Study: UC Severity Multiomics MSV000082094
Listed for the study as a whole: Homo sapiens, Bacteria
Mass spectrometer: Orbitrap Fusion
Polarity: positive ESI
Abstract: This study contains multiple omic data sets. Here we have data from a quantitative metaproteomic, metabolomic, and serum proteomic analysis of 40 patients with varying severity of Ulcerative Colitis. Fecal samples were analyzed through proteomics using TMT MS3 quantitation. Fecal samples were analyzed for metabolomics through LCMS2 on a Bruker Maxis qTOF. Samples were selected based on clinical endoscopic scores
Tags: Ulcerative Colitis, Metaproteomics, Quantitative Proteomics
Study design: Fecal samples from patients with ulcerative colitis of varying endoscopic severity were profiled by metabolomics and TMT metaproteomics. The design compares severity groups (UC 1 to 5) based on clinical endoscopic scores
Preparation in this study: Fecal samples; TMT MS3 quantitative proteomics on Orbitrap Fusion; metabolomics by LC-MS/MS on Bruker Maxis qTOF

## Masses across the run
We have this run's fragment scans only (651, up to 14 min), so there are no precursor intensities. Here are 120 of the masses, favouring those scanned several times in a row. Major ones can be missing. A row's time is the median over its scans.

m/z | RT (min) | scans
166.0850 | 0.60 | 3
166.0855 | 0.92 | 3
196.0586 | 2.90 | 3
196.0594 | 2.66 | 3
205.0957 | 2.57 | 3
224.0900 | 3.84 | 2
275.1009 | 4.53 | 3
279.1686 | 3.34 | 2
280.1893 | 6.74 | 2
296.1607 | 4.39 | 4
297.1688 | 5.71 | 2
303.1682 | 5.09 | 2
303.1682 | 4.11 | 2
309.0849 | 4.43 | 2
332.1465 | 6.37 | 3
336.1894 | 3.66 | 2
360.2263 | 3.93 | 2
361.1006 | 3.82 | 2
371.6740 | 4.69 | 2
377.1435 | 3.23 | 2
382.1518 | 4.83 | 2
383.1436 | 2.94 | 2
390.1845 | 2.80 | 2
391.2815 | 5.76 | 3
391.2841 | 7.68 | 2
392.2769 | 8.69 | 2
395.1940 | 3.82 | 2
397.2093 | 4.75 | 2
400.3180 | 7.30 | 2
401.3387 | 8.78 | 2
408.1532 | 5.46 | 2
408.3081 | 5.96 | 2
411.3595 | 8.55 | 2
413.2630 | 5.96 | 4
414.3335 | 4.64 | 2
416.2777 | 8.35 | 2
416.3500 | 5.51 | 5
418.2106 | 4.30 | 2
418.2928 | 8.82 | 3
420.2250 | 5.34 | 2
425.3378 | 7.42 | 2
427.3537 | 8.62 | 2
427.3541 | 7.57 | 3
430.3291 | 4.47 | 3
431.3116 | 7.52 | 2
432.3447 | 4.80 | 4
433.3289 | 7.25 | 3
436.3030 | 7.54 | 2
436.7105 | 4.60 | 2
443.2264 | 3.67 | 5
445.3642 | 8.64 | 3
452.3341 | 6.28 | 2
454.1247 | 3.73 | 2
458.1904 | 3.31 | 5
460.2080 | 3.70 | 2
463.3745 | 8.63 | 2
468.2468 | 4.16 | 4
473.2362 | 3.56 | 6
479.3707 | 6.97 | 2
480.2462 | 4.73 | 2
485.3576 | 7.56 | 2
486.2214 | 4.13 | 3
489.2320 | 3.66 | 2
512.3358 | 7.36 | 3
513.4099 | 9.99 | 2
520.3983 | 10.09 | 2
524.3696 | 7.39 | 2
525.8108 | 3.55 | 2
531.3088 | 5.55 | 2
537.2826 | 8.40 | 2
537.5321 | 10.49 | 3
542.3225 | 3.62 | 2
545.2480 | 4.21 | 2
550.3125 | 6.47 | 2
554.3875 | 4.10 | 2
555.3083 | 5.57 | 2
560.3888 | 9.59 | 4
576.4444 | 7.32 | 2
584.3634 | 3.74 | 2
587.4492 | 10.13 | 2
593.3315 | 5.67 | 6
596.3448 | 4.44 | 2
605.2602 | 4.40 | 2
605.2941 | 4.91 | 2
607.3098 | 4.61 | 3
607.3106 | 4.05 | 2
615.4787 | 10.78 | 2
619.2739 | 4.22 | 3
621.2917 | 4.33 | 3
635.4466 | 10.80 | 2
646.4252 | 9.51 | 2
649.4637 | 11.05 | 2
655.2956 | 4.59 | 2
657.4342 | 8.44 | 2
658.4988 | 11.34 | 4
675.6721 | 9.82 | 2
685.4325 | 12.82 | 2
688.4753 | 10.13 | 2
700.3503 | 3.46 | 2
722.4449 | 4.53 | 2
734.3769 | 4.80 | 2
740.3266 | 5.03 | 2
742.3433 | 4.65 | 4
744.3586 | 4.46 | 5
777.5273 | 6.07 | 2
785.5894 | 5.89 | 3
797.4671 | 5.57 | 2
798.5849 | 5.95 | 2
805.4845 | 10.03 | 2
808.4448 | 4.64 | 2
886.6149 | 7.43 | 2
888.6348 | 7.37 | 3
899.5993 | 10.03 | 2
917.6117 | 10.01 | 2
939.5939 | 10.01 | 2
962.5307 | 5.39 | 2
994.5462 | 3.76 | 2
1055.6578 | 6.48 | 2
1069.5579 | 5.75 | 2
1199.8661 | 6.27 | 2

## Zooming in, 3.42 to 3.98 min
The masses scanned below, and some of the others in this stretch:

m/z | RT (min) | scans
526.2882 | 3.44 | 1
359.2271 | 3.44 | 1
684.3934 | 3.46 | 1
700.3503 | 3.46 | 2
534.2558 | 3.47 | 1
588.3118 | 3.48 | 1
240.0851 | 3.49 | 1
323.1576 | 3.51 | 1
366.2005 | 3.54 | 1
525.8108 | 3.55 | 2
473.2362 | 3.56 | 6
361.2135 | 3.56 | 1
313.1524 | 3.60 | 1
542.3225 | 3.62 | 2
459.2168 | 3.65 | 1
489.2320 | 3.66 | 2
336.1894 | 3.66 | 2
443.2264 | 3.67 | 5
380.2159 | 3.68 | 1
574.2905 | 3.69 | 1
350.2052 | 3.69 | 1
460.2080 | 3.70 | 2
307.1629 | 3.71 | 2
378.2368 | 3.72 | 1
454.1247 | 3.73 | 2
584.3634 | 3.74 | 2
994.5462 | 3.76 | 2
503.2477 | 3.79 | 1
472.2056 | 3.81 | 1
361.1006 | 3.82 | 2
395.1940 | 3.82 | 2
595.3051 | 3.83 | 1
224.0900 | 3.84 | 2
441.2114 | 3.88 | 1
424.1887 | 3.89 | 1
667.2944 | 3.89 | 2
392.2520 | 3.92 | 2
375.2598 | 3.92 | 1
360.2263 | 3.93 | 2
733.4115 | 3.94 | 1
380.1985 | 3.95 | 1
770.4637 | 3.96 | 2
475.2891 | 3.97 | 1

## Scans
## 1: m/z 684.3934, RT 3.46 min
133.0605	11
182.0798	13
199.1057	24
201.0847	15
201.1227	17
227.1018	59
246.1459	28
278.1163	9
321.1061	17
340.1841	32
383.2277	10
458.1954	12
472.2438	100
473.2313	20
C31H54N7O10+; most likely C31H53N7O10 as [M+H]+. No structure assigned. A better scan would help confirm this. Confidence 0.77.
Annotated peaks:
- 473.2313 = C19H33N6O8+
- 458.1954 = C17H28N7O8+
- 278.1163 = C18H16NO2+
- 201.1227 = C9H17N2O3+
- 182.0798 = C9H12NO3+
- 133.0605 = C4H9N2O3+

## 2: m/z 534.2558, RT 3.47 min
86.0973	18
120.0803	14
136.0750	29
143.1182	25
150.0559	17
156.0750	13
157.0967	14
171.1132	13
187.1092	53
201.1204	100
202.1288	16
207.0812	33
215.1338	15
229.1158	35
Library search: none. No formula scored well. By mass alone: 143.1182 C7H15N2O+, 120.0803 C8H10N+, 86.0973 C5H12N+.

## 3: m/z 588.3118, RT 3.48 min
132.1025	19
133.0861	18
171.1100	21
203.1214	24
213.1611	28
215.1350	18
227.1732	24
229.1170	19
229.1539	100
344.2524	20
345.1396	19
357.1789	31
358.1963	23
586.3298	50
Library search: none. No formula scored well. By mass alone: 133.0861 C6H13O3+, 132.1025 C6H14NO2+.

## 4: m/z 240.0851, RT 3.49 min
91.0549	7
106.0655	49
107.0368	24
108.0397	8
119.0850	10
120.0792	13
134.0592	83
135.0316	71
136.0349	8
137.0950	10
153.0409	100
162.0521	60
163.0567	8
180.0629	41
C11H14NO5+; most likely C11H13NO5 as [M+H]+. No structure assigned. Confidence 0.96. Class: Carboxylic acids and derivatives.
Annotated peaks:
- 153.0409 = C7H7NO3+•
- 137.0950 = C9H13O+
- 135.0316 = C7H5NO2+•
- 134.0592 = C8H8NO+
- 120.0792 = C8H10N+
- 119.0850 = C9H11+
- 107.0368 = C6H5NO+•
- 106.0655 = C7H8N+
- 91.0549 = C7H7+

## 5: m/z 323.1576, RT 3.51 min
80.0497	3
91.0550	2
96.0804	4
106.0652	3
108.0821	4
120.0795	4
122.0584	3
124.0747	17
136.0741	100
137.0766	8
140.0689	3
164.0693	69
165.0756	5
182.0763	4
Ion formula C16H23N2O5+; adduct and structure open. Confidence 0.98.
Annotated peaks:
- 164.0693 = C9H10NO2+
- 136.0741 = C8H10NO+
- 124.0747 = C7H10NO+

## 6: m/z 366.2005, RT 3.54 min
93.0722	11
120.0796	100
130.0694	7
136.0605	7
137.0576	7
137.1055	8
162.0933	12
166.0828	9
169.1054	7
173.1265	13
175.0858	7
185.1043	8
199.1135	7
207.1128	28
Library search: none. No formula scored well.

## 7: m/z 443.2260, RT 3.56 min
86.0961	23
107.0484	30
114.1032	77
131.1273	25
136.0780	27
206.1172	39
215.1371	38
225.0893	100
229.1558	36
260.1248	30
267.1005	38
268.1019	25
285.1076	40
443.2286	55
Ion formula probably C23H31N4O5+. Confidence 0.55.
Annotated peaks:
- 443.2286 = C23H31N4O5+ (precursor)
- 285.1076 = C15H15N3O3+•
- 267.1005 = C17H15O3+
- 260.1248 = C10H18N3O5+
- 229.1558 = C14H19N3+•
- 225.0893 = C15H13O2+
- 215.1371 = C10H19N2O3+
- 206.1172 = C12H16NO2+
- 107.0484 = C7H7O+
- 86.0961 = C5H12N+

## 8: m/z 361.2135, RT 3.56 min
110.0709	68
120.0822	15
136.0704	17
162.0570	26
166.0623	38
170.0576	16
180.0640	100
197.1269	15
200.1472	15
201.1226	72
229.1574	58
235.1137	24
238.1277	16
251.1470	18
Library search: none. Formula candidates: C17H33N2O4S+, score 0.11.

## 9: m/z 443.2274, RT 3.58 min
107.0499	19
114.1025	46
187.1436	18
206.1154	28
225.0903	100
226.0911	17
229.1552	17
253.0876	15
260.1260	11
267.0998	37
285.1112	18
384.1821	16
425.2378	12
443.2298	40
C23H31N4O5+; most likely C23H30N4O5 as [M+H]+. No structure assigned. A better scan would help confirm this. Confidence 0.82.
Annotated peaks:
- 443.2298 = C23H31N4O5+ (precursor)
- 285.1112 = C17H17O4+
- 267.0998 = C17H15O3+
- 260.1260 = C15H18NO3+
- 229.1552 = C11H21N2O3+
- 225.0903 = C15H13O2+
- 187.1436 = C9H19N2O2+
- 114.1025 = C5H12N3+
- 107.0499 = C7H7O+

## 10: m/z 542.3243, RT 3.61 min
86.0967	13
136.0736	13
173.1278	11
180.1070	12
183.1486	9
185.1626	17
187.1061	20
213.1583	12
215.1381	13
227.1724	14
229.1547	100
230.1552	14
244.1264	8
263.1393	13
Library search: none. No formula scored well. By mass alone: 86.0967 C5H12N+.

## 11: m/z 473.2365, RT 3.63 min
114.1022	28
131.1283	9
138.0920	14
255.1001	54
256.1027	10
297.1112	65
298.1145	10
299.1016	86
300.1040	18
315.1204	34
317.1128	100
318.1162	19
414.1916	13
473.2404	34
Ion formula probably C24H33N4O6+. This spectrum alone may not be enough to confirm it. Confidence 0.60.
Structure candidates for C24H32N4O6 [M+H]+, most likely first:
- CC(C)C(NC(=O)C1CCCN1C(=O)C(Cc1ccccc1)NC(=O)C1CCC(=O)N1)C(=O)O (in silico) 0.11
- not listed 0.89
Annotated peaks:
- 473.2404 = C24H33N4O6+ (precursor)
- 414.1916 = C23H28NO6+ loss of CH5N3
- 317.1128 = C16H17N2O5+
- 315.1204 = C18H19O5+
- 299.1016 = C16H15N2O4+
- 297.1112 = C18H17O4+
- 255.1001 = C16H15O3+
- 138.0920 = C8H12NO+
- 131.1283 = C5H15N4+
- 114.1022 = C5H12N3+

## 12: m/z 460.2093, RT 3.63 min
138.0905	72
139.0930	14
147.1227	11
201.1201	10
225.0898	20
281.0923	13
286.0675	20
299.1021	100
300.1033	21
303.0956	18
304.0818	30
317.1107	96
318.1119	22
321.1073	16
Ion formula probably C23H30N3O7+. A better scan would help confirm this. Confidence 0.66.
Annotated peaks:
- 321.1073 = C15H17N2O6+
- 317.1107 = C16H17N2O5+
- 304.0818 = C15H14NO6+
- 303.0956 = C15H15N2O5+
- 299.1021 = C16H15N2O4+
- 286.0675 = C10H12N3O7+
- 281.0923 = C16H13N2O3+
- 225.0898 = C15H13O2+
- 138.0905 = C8H12NO+

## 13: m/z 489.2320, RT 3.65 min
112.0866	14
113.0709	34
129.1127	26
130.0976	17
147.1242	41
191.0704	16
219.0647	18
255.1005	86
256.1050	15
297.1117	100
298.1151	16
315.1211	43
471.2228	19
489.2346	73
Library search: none. Formula candidates: C24H33N4O7+, score 0.21. Neutral losses: H2O to 471.2228. By mass alone: 147.1242 C5H15N4O+, 113.0709 C5H9N2O+.

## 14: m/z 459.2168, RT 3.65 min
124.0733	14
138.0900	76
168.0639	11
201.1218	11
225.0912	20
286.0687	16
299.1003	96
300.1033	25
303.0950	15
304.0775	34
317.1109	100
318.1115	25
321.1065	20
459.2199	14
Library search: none. No formula scored well.

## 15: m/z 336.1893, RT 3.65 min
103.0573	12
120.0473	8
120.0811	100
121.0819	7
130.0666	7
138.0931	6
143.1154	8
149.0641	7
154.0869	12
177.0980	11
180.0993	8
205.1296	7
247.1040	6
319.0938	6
C17H26N3O4+; most likely C17H25N3O4 as [M+H]+. No structure assigned. Confidence 0.87.
Structure candidates for C17H25N3O4 [M+H]+, most likely first:
- Phe-Gly-Leu, CC(C)CC(NC(=O)CNC(=O)C(N)Cc1ccccc1)C(=O)O 0.14
- Phe-Gly-Ile, CCC(C)C(NC(=O)CNC(=O)C(N)Cc1ccccc1)C(=O)O 0.14
- Gly-Phe-Leu, CC(C)CC(NC(=O)C(Cc1ccccc1)NC(=O)CN)C(=O)O 0.07
- Phe-Ile-Gly, CCC(C)C(NC(=O)C(N)Cc1ccccc1)C(=O)NCC(=O)O 0.04
- Phe-Leu-Gly, CC(C)CC(NC(=O)C(N)Cc1ccccc1)C(=O)NCC(=O)O 0.04
- not listed 0.57
Annotated peaks:
- 120.0811 = C8H10N+

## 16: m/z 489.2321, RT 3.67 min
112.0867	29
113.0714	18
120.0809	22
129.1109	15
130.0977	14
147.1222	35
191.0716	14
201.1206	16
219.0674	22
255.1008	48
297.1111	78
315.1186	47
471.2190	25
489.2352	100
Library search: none. Formula candidates: C24H33N4O7+, score 0.17. By mass alone: 147.1222 C5H15N4O+, 120.0809 C8H10N+, 113.0714 C5H9N2O+.

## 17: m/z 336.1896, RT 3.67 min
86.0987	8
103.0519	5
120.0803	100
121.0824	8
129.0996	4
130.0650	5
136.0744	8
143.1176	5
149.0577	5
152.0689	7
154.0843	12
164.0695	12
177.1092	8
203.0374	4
C17H26N3O4+; most likely C17H25N3O4 as [M+H]+. No structure assigned. Confidence 0.85.
Structure candidates for C17H25N3O4 [M+H]+, most likely first:
- Phe-Gly-Ile, CCC(C)C(NC(=O)CNC(=O)C(N)Cc1ccccc1)C(=O)O 0.22
- Phe-Gly-Leu, CC(C)CC(NC(=O)CNC(=O)C(N)Cc1ccccc1)C(=O)O 0.11
- Phe-Ile-Gly, CCC(C)C(NC(=O)C(N)Cc1ccccc1)C(=O)NCC(=O)O 0.07
- Phe-Ala-Val, CC(NC(=O)C(N)Cc1ccccc1)C(=O)NC(C(=O)O)C(C)C 0.06
- Phe-Leu-Gly, CC(C)CC(NC(=O)C(N)Cc1ccccc1)C(=O)NCC(=O)O 0.06
- not listed 0.48
Annotated peaks:
- 164.0695 = C9H10NO2+
- 152.0689 = C8H10NO2+
- 143.1176 = C7H15N2O+
- 136.0744 = C8H10NO+
- 130.0650 = C9H8N+
- 120.0803 = C8H10N+

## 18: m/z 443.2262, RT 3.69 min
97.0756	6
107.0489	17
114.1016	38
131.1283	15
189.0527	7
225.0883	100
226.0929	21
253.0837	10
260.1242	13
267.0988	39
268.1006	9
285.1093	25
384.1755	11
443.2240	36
C23H31N4O5+; most likely C23H30N4O5 as [M+H]+. No structure assigned. Confidence 0.90.
Annotated peaks:
- 443.2240 = C23H31N4O5+ (precursor)
- 384.1755 = C20H24N4O4+•
- 260.1242 = C10H18N3O5+
- 253.0837 = C16H13O3+
- 131.1283 = C5H15N4+
- 114.1016 = C5H12N3+
- 107.0489 = C7H7O+
- 97.0756 = C5H9N2+

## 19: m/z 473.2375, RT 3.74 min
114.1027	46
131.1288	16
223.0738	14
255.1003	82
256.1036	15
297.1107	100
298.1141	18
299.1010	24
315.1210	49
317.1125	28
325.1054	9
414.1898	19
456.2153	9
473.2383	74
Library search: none. Formula candidates: C24H33N4O6+, score 0.18. By mass alone: 131.1288 C5H15N4+.

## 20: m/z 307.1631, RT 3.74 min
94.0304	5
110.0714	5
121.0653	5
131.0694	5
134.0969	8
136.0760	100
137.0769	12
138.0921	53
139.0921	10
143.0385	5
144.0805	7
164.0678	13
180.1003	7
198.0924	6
Ion formula probably C16H23N2O4+. Confidence 0.88.
Annotated peaks:
- 180.1003 = C10H14NO2+
- 144.0805 = C10H10N+
- 136.0760 = C8H10NO+
- 134.0969 = C9H12N+
- 131.0694 = C6H11O3+
- 121.0653 = C8H9O+

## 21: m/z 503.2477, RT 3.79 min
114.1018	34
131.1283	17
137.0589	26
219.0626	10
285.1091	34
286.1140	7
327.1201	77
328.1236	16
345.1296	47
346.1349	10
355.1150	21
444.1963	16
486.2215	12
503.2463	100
C25H35N4O7+; most likely C25H34N4O7 as [M+H]+. No structure assigned. Confidence 0.73.
Annotated peaks:
- 503.2463 = C25H35N4O7+ (precursor)
- 486.2215 = C25H32N3O7+ loss of NH3
- 444.1963 = C22H28N4O6+•
- 355.1150 = C20H19O6+
- 345.1296 = C19H21O6+
- 327.1201 = C19H19O5+
- 137.0589 = C8H9O2+
- 131.1283 = C5H15N4+
- 114.1018 = C5H12N3+

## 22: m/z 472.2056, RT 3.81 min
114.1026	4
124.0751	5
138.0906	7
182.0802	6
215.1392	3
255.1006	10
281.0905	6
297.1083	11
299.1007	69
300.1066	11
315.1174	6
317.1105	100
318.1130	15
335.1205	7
Ion formula probably C24H30N3O7+. Confidence 0.51.
Annotated peaks:
- 335.1205 = C16H19N2O6+
- 317.1105 = C16H17N2O5+
- 315.1174 = C13H19N2O7+
- 299.1007 = C16H15N2O4+
- 297.1083 = C13H17N2O6+
- 281.0905 = C16H13N2O3+
- 255.1006 = C16H15O3+
- 182.0802 = C9H12NO3+
- 138.0906 = C8H12NO+
- 124.0751 = C7H10NO+
- 114.1026 = C5H12N3+

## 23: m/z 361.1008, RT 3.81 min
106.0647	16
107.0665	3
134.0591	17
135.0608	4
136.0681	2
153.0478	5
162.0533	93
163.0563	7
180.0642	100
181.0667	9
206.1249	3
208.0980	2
C17H17N2O7+; most likely C17H16N2O7 as [M+H]+. No structure assigned. Confidence 0.89.
Annotated peaks:
- 180.0642 = C9H10NO3+
- 162.0533 = C9H8NO2+
- 134.0591 = C8H8NO+
- 106.0647 = C7H8N+

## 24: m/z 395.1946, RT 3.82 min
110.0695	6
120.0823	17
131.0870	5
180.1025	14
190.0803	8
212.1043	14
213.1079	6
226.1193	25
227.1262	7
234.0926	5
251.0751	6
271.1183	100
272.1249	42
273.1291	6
C23H27N2O4+; most likely C23H26N2O4 as [M+H]+. No structure assigned. A better scan would help confirm this. Confidence 0.70.
Annotated peaks:
- 272.1249 = C16H18NO3+
- 271.1183 = C16H17NO3+•
- 227.1262 = C12H19O4+
- 226.1193 = C12H18O4+•
- 212.1043 = C11H16O4+•
- 180.1025 = C10H14NO2+

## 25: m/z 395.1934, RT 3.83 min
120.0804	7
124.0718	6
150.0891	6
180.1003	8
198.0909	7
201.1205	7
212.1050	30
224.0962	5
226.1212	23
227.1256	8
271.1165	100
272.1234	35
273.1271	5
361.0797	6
Ion formula probably C23H27N2O4+. A better scan would help confirm this. Some main peaks are unassigned, so the spectrum may be mixed.

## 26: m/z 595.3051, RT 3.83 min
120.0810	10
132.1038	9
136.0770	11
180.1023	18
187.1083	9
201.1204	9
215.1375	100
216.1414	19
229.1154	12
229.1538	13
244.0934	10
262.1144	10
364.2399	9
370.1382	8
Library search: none. No formula scored well. By mass alone: 120.0810 C8H10N+.

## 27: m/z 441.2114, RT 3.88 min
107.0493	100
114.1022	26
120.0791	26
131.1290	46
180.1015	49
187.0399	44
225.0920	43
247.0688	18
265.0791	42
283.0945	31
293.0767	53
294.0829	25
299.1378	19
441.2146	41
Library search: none. No formula scored well. By mass alone: 131.1290 C5H15N4+, 107.0493 C7H7O+.

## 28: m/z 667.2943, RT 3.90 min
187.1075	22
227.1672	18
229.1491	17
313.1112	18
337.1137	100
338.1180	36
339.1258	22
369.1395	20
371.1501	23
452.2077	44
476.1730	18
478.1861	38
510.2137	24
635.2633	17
C34H43N4O10+; most likely C34H42N4O10 as [M+H]+. No structure assigned. Confidence 0.88. Class: Tetrapyrroles and derivatives. A better scan would help confirm this.
Structure candidates for C34H42N4O10 [M+H]+, most likely first:
- COC(=O)C1C(=O)c2c([nH]c(CC3NC(=O)C(C)=C3CCO)c2C)C1c1[nH]c(CC2NC(=O)C(C(O)CO)=C2C)c(C)c1CCC(=O)O (in silico) 0.13
- not listed 0.87
Annotated peaks:
- 478.1861 = C27H28NO7+
- 369.1395 = C15H21N4O7+
- 227.1672 = C16H21N+•
- 187.1075 = C8H15N2O3+

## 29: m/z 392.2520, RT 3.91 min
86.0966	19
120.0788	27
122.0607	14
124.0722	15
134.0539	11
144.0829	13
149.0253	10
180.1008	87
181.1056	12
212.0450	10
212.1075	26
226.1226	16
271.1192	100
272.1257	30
Ion formula probably C21H34N3O4+. A better scan would help confirm this. Confidence 0.72.
Structure candidates for C21H33N3O4 [M+H]+, most likely first:
- Phe-Leu-Leu, CC(C)CC(NC(=O)C(CC(C)C)NC(=O)C(N)Cc1ccccc1)C(=O)O 0.10
- Phe-Leu-Ile, CCC(C)C(NC(=O)C(CC(C)C)NC(=O)C(N)Cc1ccccc1)C(=O)O 0.09
- Phe-Ile-Ile, CCC(C)C(NC(=O)C(NC(=O)C(N)Cc1ccccc1)C(C)CC)C(=O)O 0.09
- Leu-Phe-Leu, CC(C)CC(N)C(=O)NC(Cc1ccccc1)C(=O)NC(CC(C)C)C(=O)O 0.03
- Phe-Ile-Leu, CCC(C)C(NC(=O)C(N)Cc1ccccc1)C(=O)NC(CC(C)C)C(=O)O 0.03
- not listed 0.66
Annotated peaks:
- 212.1075 = C14H14NO+
- 180.1008 = C10H14NO2+
- 122.0607 = C7H8NO+
- 86.0966 = C5H12N+

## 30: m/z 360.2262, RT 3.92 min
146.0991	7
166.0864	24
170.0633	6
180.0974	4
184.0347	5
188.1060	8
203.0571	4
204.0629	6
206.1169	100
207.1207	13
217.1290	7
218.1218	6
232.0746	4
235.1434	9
Ion formula probably C20H30N3O3+. Confidence 0.68.
Annotated peaks:
- 235.1434 = C13H19N2O2+
- 206.1169 = C12H16NO2+
- 188.1060 = C12H14NO+
- 166.0864 = C9H12NO2+

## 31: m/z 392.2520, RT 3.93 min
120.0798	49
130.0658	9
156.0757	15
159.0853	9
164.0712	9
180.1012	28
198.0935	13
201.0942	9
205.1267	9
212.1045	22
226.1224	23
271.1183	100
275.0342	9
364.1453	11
Ion formula probably C21H34N3O4+. Some main peaks are unassigned, so the spectrum may be mixed.

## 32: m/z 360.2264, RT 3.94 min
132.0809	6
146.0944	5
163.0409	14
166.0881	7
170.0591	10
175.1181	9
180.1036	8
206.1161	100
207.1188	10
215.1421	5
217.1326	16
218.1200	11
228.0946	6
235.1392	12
Ion formula probably C20H30N3O3+. Confidence 0.53.
Annotated peaks:
- 217.1326 = C13H17N2O+
- 215.1421 = C15H19O+
- 206.1161 = C12H16NO2+
- 170.0591 = C11H8NO+
- 132.0809 = C9H10N+

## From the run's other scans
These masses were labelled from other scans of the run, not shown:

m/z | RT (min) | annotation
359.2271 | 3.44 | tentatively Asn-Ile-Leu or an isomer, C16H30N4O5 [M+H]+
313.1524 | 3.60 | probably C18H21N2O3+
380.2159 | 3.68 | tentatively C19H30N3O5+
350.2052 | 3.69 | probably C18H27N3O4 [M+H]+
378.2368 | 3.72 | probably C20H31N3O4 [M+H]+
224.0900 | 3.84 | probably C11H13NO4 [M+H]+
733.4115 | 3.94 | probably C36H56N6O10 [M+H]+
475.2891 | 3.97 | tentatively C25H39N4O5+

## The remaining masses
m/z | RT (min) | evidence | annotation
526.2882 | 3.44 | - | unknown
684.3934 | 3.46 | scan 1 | probably C31H53N7O10 [M+H]+
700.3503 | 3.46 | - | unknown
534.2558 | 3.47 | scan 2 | unknown
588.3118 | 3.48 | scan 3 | unknown
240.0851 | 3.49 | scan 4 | probably C11H13NO5 [M+H]+
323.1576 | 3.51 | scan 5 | C16H23N2O5+
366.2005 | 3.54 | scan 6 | unknown
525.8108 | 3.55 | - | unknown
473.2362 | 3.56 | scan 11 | tentatively C24H33N4O6+
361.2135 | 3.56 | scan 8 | unknown
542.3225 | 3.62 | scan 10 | unknown
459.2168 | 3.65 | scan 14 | unknown
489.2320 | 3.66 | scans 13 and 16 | unknown
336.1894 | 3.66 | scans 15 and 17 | probably C17H25N3O4 [M+H]+
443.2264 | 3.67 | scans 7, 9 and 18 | probably C23H30N4O5 [M+H]+
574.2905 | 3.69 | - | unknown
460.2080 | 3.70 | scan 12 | tentatively C23H30N3O7+
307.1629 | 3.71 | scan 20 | tentatively C16H23N2O4+
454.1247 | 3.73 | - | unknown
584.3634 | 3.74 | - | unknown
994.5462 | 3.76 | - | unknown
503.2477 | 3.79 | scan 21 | probably C25H34N4O7 [M+H]+
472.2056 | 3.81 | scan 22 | tentatively C24H30N3O7+
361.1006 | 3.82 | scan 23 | probably C17H16N2O7 [M+H]+
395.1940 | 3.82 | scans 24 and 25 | probably C23H26N2O4 [M+H]+
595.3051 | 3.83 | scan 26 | unknown
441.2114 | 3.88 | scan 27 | unknown
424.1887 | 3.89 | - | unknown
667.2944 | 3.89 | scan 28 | probably C34H42N4O10 [M+H]+
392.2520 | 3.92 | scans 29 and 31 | tentatively C21H34N3O4+
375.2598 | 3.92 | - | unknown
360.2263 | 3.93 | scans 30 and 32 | tentatively C20H30N3O3+
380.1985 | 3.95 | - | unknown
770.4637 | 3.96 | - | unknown